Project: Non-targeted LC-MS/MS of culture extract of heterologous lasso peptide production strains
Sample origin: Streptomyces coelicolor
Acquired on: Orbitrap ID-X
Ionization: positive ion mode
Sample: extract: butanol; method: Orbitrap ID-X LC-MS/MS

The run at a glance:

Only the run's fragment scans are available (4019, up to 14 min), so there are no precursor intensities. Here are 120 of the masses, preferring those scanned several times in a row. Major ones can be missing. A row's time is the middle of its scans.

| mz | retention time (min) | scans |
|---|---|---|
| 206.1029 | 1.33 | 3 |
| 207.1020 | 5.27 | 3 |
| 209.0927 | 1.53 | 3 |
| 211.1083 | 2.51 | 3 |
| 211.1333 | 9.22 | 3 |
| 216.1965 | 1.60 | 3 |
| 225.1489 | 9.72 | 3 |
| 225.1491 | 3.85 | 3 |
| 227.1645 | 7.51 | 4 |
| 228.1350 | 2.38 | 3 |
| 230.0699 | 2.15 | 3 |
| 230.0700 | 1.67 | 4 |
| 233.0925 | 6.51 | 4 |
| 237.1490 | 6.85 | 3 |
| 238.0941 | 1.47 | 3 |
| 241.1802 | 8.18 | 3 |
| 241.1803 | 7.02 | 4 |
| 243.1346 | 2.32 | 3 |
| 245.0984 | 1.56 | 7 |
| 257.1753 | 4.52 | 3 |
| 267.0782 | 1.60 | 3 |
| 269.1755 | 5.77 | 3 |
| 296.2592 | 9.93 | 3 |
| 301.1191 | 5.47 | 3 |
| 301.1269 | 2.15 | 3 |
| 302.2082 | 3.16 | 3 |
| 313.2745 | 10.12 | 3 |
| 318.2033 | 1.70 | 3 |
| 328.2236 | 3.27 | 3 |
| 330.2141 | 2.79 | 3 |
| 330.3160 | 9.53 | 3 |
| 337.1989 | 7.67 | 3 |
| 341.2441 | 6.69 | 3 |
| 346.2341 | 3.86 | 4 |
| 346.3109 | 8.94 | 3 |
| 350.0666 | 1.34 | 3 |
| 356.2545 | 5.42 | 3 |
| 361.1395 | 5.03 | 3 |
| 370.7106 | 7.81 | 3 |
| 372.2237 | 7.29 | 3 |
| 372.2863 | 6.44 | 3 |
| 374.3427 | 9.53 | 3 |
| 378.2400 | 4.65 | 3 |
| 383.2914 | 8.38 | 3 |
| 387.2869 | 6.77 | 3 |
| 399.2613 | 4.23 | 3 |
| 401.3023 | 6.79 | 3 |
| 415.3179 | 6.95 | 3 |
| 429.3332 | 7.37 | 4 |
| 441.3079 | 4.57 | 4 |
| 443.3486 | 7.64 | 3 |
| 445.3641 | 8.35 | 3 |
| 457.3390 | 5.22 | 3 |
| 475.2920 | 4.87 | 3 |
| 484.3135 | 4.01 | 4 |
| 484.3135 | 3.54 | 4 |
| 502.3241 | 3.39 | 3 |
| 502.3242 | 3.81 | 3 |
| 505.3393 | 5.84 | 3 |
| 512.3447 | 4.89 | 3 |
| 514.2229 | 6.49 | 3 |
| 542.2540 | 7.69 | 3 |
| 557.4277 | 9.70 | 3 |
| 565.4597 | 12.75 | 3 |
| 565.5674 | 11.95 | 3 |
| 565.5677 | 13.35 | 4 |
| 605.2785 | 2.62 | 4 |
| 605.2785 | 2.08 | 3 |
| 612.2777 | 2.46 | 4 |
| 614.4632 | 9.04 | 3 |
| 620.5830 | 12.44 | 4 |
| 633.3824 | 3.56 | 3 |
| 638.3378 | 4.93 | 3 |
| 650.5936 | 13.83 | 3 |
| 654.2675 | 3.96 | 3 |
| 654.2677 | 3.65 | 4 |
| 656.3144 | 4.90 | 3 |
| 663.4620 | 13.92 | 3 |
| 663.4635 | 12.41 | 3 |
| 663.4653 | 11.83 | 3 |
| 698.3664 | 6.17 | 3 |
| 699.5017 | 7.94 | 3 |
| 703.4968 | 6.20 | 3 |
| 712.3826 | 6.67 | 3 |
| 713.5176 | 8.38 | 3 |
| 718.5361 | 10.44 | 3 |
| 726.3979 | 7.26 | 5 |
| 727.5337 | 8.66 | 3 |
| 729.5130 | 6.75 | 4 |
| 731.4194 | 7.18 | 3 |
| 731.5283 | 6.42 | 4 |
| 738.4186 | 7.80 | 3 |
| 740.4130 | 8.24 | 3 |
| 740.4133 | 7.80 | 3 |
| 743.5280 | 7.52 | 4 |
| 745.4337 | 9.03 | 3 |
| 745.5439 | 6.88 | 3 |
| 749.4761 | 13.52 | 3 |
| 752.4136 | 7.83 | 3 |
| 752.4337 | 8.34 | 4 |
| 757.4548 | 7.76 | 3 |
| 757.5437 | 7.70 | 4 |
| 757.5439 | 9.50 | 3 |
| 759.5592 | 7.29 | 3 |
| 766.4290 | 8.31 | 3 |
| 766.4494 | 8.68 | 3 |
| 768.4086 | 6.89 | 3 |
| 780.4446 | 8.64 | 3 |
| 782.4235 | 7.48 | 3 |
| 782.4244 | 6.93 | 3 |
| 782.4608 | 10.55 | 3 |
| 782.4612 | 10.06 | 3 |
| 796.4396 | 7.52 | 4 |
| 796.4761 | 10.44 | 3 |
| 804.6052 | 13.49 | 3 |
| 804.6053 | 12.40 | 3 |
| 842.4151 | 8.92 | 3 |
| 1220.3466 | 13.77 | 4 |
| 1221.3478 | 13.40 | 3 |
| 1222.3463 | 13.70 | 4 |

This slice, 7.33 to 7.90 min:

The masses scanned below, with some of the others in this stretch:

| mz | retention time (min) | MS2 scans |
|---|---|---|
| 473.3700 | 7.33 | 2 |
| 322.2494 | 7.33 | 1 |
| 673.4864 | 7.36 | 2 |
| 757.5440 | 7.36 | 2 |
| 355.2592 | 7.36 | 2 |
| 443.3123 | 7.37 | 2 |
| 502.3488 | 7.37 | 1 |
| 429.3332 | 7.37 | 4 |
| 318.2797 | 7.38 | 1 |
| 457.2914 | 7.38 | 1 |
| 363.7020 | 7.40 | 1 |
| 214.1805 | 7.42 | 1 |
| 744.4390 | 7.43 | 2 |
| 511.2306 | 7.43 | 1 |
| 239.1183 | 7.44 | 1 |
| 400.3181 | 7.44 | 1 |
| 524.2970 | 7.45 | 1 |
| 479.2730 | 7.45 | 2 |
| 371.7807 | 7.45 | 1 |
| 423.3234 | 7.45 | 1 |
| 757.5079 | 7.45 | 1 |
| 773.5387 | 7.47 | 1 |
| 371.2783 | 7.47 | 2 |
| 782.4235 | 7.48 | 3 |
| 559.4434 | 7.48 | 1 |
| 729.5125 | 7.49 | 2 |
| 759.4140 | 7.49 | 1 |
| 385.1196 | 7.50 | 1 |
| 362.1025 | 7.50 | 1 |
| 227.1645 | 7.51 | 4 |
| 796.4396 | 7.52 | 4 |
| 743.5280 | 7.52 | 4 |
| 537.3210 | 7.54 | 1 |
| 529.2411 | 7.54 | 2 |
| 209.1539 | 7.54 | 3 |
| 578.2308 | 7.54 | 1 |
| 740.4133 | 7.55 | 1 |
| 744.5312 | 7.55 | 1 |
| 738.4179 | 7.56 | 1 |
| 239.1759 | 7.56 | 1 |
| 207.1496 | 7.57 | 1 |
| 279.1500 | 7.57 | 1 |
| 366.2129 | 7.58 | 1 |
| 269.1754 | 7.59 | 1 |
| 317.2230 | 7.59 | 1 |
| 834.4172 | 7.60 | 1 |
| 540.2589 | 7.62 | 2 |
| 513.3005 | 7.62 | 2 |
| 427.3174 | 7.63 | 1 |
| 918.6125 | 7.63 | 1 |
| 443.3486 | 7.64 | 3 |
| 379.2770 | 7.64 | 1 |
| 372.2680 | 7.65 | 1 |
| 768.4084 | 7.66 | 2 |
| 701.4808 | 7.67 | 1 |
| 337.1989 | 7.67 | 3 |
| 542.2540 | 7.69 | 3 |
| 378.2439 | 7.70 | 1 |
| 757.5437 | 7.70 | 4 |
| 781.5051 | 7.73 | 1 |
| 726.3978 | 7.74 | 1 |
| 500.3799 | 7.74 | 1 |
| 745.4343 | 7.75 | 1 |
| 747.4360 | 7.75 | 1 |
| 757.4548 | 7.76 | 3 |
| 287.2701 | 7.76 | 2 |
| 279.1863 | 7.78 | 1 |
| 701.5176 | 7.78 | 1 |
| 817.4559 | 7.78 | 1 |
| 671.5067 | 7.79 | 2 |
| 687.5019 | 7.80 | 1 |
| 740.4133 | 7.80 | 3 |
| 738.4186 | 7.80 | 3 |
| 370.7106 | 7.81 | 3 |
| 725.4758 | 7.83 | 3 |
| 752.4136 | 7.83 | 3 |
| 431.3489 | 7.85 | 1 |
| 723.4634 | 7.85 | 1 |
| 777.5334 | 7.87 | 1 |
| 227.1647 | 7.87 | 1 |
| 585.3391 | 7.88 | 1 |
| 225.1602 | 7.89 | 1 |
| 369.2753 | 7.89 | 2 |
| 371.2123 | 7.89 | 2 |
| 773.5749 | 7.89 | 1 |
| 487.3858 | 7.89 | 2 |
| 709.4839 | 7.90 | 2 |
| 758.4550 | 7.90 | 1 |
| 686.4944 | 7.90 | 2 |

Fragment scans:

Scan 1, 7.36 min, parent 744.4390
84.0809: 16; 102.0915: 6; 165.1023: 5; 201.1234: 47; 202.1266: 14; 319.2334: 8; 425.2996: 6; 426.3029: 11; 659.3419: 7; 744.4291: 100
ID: Low-mass fragments fit 165.1023 C9H13N2O+, 102.0915 C5H12NO+, 84.0809 C5H10N+. Possible markers: 84.0809 (lysine or pipecolate immonium).

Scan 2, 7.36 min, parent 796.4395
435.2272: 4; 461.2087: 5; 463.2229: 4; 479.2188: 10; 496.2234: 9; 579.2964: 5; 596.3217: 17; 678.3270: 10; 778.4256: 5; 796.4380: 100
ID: Mass differences fit H2O to 778.4256.

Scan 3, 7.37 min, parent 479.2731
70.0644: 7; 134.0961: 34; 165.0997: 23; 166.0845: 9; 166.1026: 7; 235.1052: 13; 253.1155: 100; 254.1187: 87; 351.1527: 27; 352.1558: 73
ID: Ion formula probably C23H40N2NaO7+. Confidence 0.79. Likely class: Carboxylic acids and derivatives. Another ion of the same compound would help confirm this.

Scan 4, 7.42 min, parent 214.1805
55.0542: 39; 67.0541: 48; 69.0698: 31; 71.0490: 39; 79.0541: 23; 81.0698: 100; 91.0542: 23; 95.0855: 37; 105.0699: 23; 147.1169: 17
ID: Fragments: 95.0855 C7H11+, 81.0698 C6H9+, 71.0490 C4H7O+, 69.0698 C5H9+, 67.0541 C5H7+, 55.0542 C4H7+. The ion is C12H24NO2+. Confidence 1.00.

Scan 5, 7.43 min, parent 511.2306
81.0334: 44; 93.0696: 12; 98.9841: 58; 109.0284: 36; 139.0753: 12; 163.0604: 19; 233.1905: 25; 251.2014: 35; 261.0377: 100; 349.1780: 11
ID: Peaks explained: 261.0377 C11H10NaO6+, 81.0334 C5H5O+. Ion formula probably C27H36NaO8+. Confidence 0.63.

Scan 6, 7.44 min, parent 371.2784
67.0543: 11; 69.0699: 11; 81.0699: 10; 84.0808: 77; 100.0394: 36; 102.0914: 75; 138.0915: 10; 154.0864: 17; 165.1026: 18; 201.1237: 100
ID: Low-mass fragments fit 165.1026 C9H13N2O+, 154.0864 C8H12NO2+, 102.0914 C5H12NO+, 100.0394 C4H6NO2+, 84.0808 C5H10N+. Possible markers: 84.0808 (lysine or pipecolate immonium).

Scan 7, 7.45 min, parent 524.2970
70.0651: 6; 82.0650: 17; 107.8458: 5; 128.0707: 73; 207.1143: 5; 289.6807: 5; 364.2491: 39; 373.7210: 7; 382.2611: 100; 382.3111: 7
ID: Low-mass fragments fit 128.0707 C6H10NO2+, 82.0650 C5H8N+, 70.0651 C4H8N+.

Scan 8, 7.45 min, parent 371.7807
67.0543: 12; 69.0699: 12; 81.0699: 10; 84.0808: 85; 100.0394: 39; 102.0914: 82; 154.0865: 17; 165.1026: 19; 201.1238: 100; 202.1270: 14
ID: Low-mass fragments fit 165.1026 C9H13N2O+, 154.0865 C8H12NO2+, 102.0914 C5H12NO+, 100.0394 C4H6NO2+, 84.0808 C5H10N+. Possible markers: 84.0808 (lysine or pipecolate immonium).

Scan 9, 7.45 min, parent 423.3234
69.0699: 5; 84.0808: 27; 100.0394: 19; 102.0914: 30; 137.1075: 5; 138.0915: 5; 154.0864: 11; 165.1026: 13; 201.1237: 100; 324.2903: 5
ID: Formula candidates: C24H43N2O4+, score 0.52. Top candidate: [M+H]+ of C24H42N2O4. Low-mass fragments fit 165.1026 C9H13N2O+, 154.0864 C8H12NO2+, 102.0914 C5H12NO+, 100.0394 C4H6NO2+, 84.0808 C5H10N+. Possible markers: 84.0808 (lysine or pipecolate immonium).

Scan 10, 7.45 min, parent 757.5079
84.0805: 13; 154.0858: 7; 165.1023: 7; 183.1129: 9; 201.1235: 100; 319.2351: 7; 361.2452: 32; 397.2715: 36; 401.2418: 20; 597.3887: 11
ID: Formula candidates: C37H69N6O10+, score 0.09. Low-mass fragments fit 165.1023 C9H13N2O+, 84.0805 C5H10N+.

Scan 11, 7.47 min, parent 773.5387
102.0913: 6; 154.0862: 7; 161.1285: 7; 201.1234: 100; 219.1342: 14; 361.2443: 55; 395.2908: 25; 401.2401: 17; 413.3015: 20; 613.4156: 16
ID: Low-mass fragments fit 161.1285 C7H17N2O2+, 154.0862 C8H12NO2+, 102.0913 C5H12NO+.

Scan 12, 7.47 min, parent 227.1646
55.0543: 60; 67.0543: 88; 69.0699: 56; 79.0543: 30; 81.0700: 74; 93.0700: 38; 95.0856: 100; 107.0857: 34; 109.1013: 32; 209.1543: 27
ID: Fragment formulas: 95.0856 C7H11+, 81.0700 C6H9+, 67.0543 C5H7+. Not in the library, but it fragments like FA 18:3;O offset by -68.0626 = -C5H8. Ion C13H23O3+, neutral C13H22O3. The scaffold is a hypothesis.

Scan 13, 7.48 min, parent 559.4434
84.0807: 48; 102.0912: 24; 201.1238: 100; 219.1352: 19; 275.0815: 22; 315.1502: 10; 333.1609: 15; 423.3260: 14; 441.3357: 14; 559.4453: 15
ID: Low-mass fragments fit 102.0912 C5H12NO+, 84.0807 C5H10N+. Possible markers: 84.0807 (lysine or pipecolate immonium).

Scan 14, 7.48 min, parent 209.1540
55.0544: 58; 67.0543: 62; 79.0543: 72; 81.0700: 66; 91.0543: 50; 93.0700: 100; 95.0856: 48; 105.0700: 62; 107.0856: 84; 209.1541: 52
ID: Peaks explained: 107.0856 C8H11+, 93.0700 C7H9+. The ion is C13H21O2+. Confidence 1.00.

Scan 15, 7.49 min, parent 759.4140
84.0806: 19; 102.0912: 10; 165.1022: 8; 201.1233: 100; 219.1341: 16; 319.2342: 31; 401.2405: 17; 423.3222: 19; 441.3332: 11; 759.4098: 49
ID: Formula candidates: C33H63N2O17+, score 0.16. Low-mass fragments fit 165.1022 C9H13N2O+, 102.0912 C5H12NO+, 84.0806 C5H10N+. Possible markers: 84.0806 (lysine or pipecolate immonium).

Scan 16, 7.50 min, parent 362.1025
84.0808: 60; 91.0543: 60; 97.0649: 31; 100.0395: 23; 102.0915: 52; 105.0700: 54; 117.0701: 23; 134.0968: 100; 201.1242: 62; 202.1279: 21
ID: Formula candidates: C13H20N3O7S+, score 0.46. Low-mass fragments fit 134.0968 C9H12N+, 105.0700 C8H9+, 102.0915 C5H12NO+, 91.0543 C7H7+, 84.0808 C5H10N+. Possible markers: 91.0543 (benzyl or tropylium), 84.0808 (lysine or pipecolate immonium).

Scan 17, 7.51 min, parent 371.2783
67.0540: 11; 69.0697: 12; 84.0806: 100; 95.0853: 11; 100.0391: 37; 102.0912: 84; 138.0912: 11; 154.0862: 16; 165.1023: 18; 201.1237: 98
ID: Low-mass fragments fit 165.1023 C9H13N2O+, 154.0862 C8H12NO2+, 102.0912 C5H12NO+, 100.0391 C4H6NO2+, 84.0806 C5H10N+. Possible markers: 84.0806 (lysine or pipecolate immonium).

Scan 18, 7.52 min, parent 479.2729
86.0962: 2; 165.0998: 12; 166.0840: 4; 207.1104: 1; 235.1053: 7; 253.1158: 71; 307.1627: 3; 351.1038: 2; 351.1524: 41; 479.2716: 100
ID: Ion formula probably C23H40N2NaO7+. Another ion of the same compound would help confirm this. Confidence 0.71.

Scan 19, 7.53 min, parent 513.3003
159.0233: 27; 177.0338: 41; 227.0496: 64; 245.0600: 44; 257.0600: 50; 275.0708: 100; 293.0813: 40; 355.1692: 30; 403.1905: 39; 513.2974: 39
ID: Formula candidates: C34H41O4+, score 0.79. Under C34H41O4+: assigned product ions: 275.0708 C18H11O3+, 245.0600 C17H9O2+.

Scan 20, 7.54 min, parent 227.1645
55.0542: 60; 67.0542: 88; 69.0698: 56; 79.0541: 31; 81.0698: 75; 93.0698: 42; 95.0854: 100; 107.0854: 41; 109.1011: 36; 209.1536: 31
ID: Assigned ions: 95.0854 C7H11+, 81.0698 C6H9+, 67.0542 C5H7+, 55.0542 C4H7+. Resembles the [M+H-H2O]+ spectrum of 12-Hydroxy lauric acid (O=C(O)CCCCCCCCCCCO, m/z 199.1693); the precursor differs by +CO. That gives C13H23O3+. Treat the relationship as a lead only.

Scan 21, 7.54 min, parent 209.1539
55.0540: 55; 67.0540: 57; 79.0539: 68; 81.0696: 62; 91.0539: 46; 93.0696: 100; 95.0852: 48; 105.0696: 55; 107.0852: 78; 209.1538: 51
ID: Peaks explained: 107.0852 C8H11+, 93.0696 C7H9+, 79.0539 C6H7+. The ion is C13H21O2+. Confidence 1.00.

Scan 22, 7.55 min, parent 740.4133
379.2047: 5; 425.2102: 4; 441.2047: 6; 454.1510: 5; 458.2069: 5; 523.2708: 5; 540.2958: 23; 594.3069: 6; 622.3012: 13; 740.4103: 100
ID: Unassigned.

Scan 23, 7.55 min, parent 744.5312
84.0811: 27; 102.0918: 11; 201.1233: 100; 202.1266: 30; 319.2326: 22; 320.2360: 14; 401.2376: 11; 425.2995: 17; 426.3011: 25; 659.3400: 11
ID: Low-mass fragments fit 102.0918 C5H12NO+, 84.0811 C5H10N+. Possible markers: 84.0811 (lysine or pipecolate immonium).

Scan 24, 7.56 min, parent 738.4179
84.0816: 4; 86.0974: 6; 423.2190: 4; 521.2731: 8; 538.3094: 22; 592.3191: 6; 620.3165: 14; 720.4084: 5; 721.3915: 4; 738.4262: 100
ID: Mass differences fit NH3 to 721.3915, H2O to 720.4084.

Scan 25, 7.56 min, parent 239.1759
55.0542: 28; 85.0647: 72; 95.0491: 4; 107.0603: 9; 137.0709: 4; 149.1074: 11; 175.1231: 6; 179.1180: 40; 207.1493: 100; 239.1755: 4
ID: Fragments: 207.1493 C12H19N2O+, 179.1180 C10H15N2O+, 149.1074 C9H13N2+, 107.0603 C6H7N2+, 85.0647 C5H9O+, 55.0542 C4H7+. C13H23N2O2+; most likely C13H22N2O2 as [M+H]+. No structure assigned. Confidence 0.82.

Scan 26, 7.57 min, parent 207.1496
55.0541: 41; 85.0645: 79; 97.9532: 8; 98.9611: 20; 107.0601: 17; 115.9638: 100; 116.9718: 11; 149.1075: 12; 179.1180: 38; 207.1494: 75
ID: Fragment formulas: 179.1180 C10H15N2O+, 149.1075 C9H13N2+, 107.0601 C6H7N2+, 85.0645 C5H9O+, 55.0541 C4H7+. Ion formula probably C12H19N2O+. Confidence 0.56.

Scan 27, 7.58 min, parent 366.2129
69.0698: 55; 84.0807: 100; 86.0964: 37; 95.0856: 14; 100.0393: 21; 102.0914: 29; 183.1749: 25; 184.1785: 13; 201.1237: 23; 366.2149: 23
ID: Formula candidates: C16H32NO8+, score 0.50. Low-mass fragments fit 102.0914 C5H12NO+, 100.0393 C4H6NO2+, 86.0964 C5H12N+, 84.0807 C5H10N+, 69.0698 C5H9+. Possible markers: 86.0964 (leucine or isoleucine immonium), 84.0807 (lysine or pipecolate immonium).

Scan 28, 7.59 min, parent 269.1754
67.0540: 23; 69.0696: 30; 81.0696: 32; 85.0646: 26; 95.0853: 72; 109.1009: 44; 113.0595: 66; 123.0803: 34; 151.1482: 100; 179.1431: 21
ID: Assigned product ions: 151.1482 C11H19+, 95.0853 C7H11+. C15H25O4+; most likely C15H24O4 as [M+H]+. No structure assigned. Confidence 0.89.

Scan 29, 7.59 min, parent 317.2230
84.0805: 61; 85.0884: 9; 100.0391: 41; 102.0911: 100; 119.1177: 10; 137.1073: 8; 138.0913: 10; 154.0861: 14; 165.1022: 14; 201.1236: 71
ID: Low-mass fragments fit 165.1022 C9H13N2O+, 154.0861 C8H12NO2+, 138.0913 C8H12NO+, 100.0391 C4H6NO2+, 84.0805 C5H10N+. Possible markers: 84.0805 (lysine or pipecolate immonium).

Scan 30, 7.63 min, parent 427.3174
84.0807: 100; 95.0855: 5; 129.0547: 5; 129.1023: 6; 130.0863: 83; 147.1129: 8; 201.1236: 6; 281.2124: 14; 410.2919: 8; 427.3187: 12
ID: Assigned ions: 281.2124 C17H29O3+, 147.1129 C6H15N2O2+, 130.0863 C6H12NO2+, 84.0807 C5H10N+. C23H43N2O5+; most likely C23H42N2O5 as [M+H]+. No structure assigned. Confidence 0.84. Likely class: Carboxylic acids and derivatives.

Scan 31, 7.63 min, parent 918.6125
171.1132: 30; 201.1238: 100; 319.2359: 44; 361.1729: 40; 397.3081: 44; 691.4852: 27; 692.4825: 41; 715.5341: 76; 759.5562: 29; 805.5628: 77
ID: Mass differences fit C8H13NO5 to 715.5341. Low-mass fragments fit 171.1132 C8H15N2O2+.

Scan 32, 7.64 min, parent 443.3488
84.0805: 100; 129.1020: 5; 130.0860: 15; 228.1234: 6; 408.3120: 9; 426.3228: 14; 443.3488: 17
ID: Peaks explained: 426.3228 C24H44NO5+, 130.0860 C6H12NO2+, 84.0805 C5H10N+. The ion is C24H47N2O5+. Confidence 1.00. Likely class: Carboxylic acids and derivatives.

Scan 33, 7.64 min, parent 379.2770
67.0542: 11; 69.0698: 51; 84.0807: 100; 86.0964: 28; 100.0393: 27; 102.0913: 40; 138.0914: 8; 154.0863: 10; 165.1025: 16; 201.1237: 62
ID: Low-mass fragments fit 102.0913 C5H12NO+, 100.0393 C4H6NO2+, 86.0964 C5H12N+, 84.0807 C5H10N+, 69.0698 C5H9+. Possible markers: 86.0964 (leucine or isoleucine immonium), 84.0807 (lysine or pipecolate immonium).

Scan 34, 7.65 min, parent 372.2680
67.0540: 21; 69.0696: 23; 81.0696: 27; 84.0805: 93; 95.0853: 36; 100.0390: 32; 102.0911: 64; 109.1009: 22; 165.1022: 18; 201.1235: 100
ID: Low-mass fragments fit 100.0390 C4H6NO2+, 95.0853 C7H11+, 84.0805 C5H10N+, 81.0696 C6H9+, 69.0696 C5H9+. Possible markers: 84.0805 (lysine or pipecolate immonium).

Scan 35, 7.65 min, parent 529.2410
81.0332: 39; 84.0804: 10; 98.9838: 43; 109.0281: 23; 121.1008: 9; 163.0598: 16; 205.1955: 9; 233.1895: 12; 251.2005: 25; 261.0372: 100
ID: Peaks explained: 261.0372 C6H14O9P+, 98.9838 H4O4P+, 81.0332 C5H5O+. Ion formula probably C22H42O12P+. Confidence 0.65.

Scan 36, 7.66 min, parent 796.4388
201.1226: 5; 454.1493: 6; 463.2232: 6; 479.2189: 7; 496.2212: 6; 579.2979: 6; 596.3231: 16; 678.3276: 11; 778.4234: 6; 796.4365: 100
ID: Not annotated.

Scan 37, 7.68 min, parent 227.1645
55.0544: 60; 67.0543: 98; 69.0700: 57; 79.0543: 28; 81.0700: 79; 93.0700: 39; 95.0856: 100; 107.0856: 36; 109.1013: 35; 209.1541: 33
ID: Fragment formulas: 95.0856 C7H11+, 67.0543 C5H7+. C13H23O3+; most likely C13H22O3 as [M+H]+. No structure assigned. Confidence 0.86.

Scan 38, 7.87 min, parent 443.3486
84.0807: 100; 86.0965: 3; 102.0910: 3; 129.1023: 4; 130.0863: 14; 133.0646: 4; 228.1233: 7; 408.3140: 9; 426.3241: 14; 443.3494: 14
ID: Fragment formulas: 228.1233 C11H18NO4+, 133.0646 C9H9O+, 130.0863 C6H12NO2+, 129.1023 C6H13N2O+, 84.0807 C5H10N+. The ion is C24H47N2O5+. Confidence 1.00. Likely class: Carboxylic acids and derivatives.

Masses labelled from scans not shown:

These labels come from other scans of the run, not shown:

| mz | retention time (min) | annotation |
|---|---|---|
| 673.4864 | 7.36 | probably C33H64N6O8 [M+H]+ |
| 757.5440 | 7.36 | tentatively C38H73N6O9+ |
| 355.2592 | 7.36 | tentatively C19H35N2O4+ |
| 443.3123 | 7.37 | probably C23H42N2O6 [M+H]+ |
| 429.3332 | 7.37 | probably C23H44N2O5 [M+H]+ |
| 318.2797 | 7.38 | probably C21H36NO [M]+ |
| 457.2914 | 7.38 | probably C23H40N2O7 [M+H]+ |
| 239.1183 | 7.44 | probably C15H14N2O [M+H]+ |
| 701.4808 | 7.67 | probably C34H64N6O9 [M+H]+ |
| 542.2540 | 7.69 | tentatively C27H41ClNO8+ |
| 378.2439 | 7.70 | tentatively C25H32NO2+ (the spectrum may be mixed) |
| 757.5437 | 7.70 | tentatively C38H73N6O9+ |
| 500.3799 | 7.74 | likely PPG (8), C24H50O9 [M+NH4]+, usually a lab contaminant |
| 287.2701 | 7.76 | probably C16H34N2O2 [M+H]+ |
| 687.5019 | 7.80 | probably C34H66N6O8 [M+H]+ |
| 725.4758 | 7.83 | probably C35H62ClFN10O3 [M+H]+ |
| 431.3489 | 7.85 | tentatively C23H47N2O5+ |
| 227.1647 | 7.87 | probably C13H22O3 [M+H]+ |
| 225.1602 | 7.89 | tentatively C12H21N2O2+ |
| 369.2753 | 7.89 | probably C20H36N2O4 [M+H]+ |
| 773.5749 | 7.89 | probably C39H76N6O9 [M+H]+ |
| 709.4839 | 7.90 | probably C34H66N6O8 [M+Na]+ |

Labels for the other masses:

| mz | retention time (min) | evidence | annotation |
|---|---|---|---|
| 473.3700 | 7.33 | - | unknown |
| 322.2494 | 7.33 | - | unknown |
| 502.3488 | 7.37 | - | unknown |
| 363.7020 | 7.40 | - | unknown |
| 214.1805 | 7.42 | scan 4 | C12H24NO2+ |
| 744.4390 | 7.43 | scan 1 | unknown |
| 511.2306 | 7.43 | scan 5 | tentatively C27H36NaO8+ |
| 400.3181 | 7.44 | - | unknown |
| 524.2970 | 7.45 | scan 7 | unknown |
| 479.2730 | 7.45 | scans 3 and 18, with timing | probably [M+Na]+ of the molecule that gives 457.2914 (C23H40N2O7) |
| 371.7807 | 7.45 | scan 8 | unknown |
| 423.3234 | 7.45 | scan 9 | unknown |
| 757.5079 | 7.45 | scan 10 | unknown |
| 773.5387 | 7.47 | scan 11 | unknown |
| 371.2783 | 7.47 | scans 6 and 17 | unknown |
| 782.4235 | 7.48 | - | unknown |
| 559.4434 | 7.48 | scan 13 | unknown |
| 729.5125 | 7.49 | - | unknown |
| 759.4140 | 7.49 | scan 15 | unknown |
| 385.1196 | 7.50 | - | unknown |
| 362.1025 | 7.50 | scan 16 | unknown |
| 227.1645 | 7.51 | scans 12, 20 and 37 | probably C13H22O3 [M+H]+ |
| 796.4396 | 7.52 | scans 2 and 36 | unknown |
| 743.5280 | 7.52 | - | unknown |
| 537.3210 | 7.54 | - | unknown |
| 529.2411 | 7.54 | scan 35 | tentatively C22H42O12P+ |
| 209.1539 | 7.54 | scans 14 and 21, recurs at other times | C13H21O2+ (perhaps background, or a peak's tail) |
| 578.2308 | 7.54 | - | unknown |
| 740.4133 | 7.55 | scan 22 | unknown |
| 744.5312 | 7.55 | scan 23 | unknown |
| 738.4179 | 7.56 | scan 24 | unknown |
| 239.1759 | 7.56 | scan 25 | probably C13H22N2O2 [M+H]+ |
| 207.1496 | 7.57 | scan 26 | tentatively C12H19N2O+ |
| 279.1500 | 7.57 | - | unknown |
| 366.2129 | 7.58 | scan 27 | unknown |
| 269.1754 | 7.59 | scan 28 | probably C15H24O4 [M+H]+ |
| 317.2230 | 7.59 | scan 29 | unknown |
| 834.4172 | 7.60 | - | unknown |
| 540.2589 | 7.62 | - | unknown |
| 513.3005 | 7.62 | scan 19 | unknown |
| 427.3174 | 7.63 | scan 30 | probably C23H42N2O5 [M+H]+ |
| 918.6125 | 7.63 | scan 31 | unknown |
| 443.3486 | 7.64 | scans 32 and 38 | C24H47N2O5+ |
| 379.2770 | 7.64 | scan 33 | unknown |
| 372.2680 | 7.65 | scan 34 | unknown |
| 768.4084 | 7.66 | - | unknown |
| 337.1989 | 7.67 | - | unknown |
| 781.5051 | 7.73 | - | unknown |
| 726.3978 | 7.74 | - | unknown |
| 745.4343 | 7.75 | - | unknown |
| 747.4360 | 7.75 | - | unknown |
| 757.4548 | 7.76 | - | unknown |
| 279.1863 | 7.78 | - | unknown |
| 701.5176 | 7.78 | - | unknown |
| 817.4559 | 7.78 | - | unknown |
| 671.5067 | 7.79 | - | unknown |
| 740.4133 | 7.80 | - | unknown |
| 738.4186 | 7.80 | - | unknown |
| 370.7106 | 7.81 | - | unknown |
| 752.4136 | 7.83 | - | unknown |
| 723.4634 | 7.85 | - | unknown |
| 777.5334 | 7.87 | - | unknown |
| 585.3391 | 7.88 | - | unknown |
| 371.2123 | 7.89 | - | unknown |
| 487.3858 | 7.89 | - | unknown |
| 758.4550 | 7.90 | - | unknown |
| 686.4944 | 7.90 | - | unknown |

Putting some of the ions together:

- At 7.38 min, 2 masses probably come from one molecule, C23H40N2O7: 457.2914 [M+H]+ and 479.2730 [M+Na]+.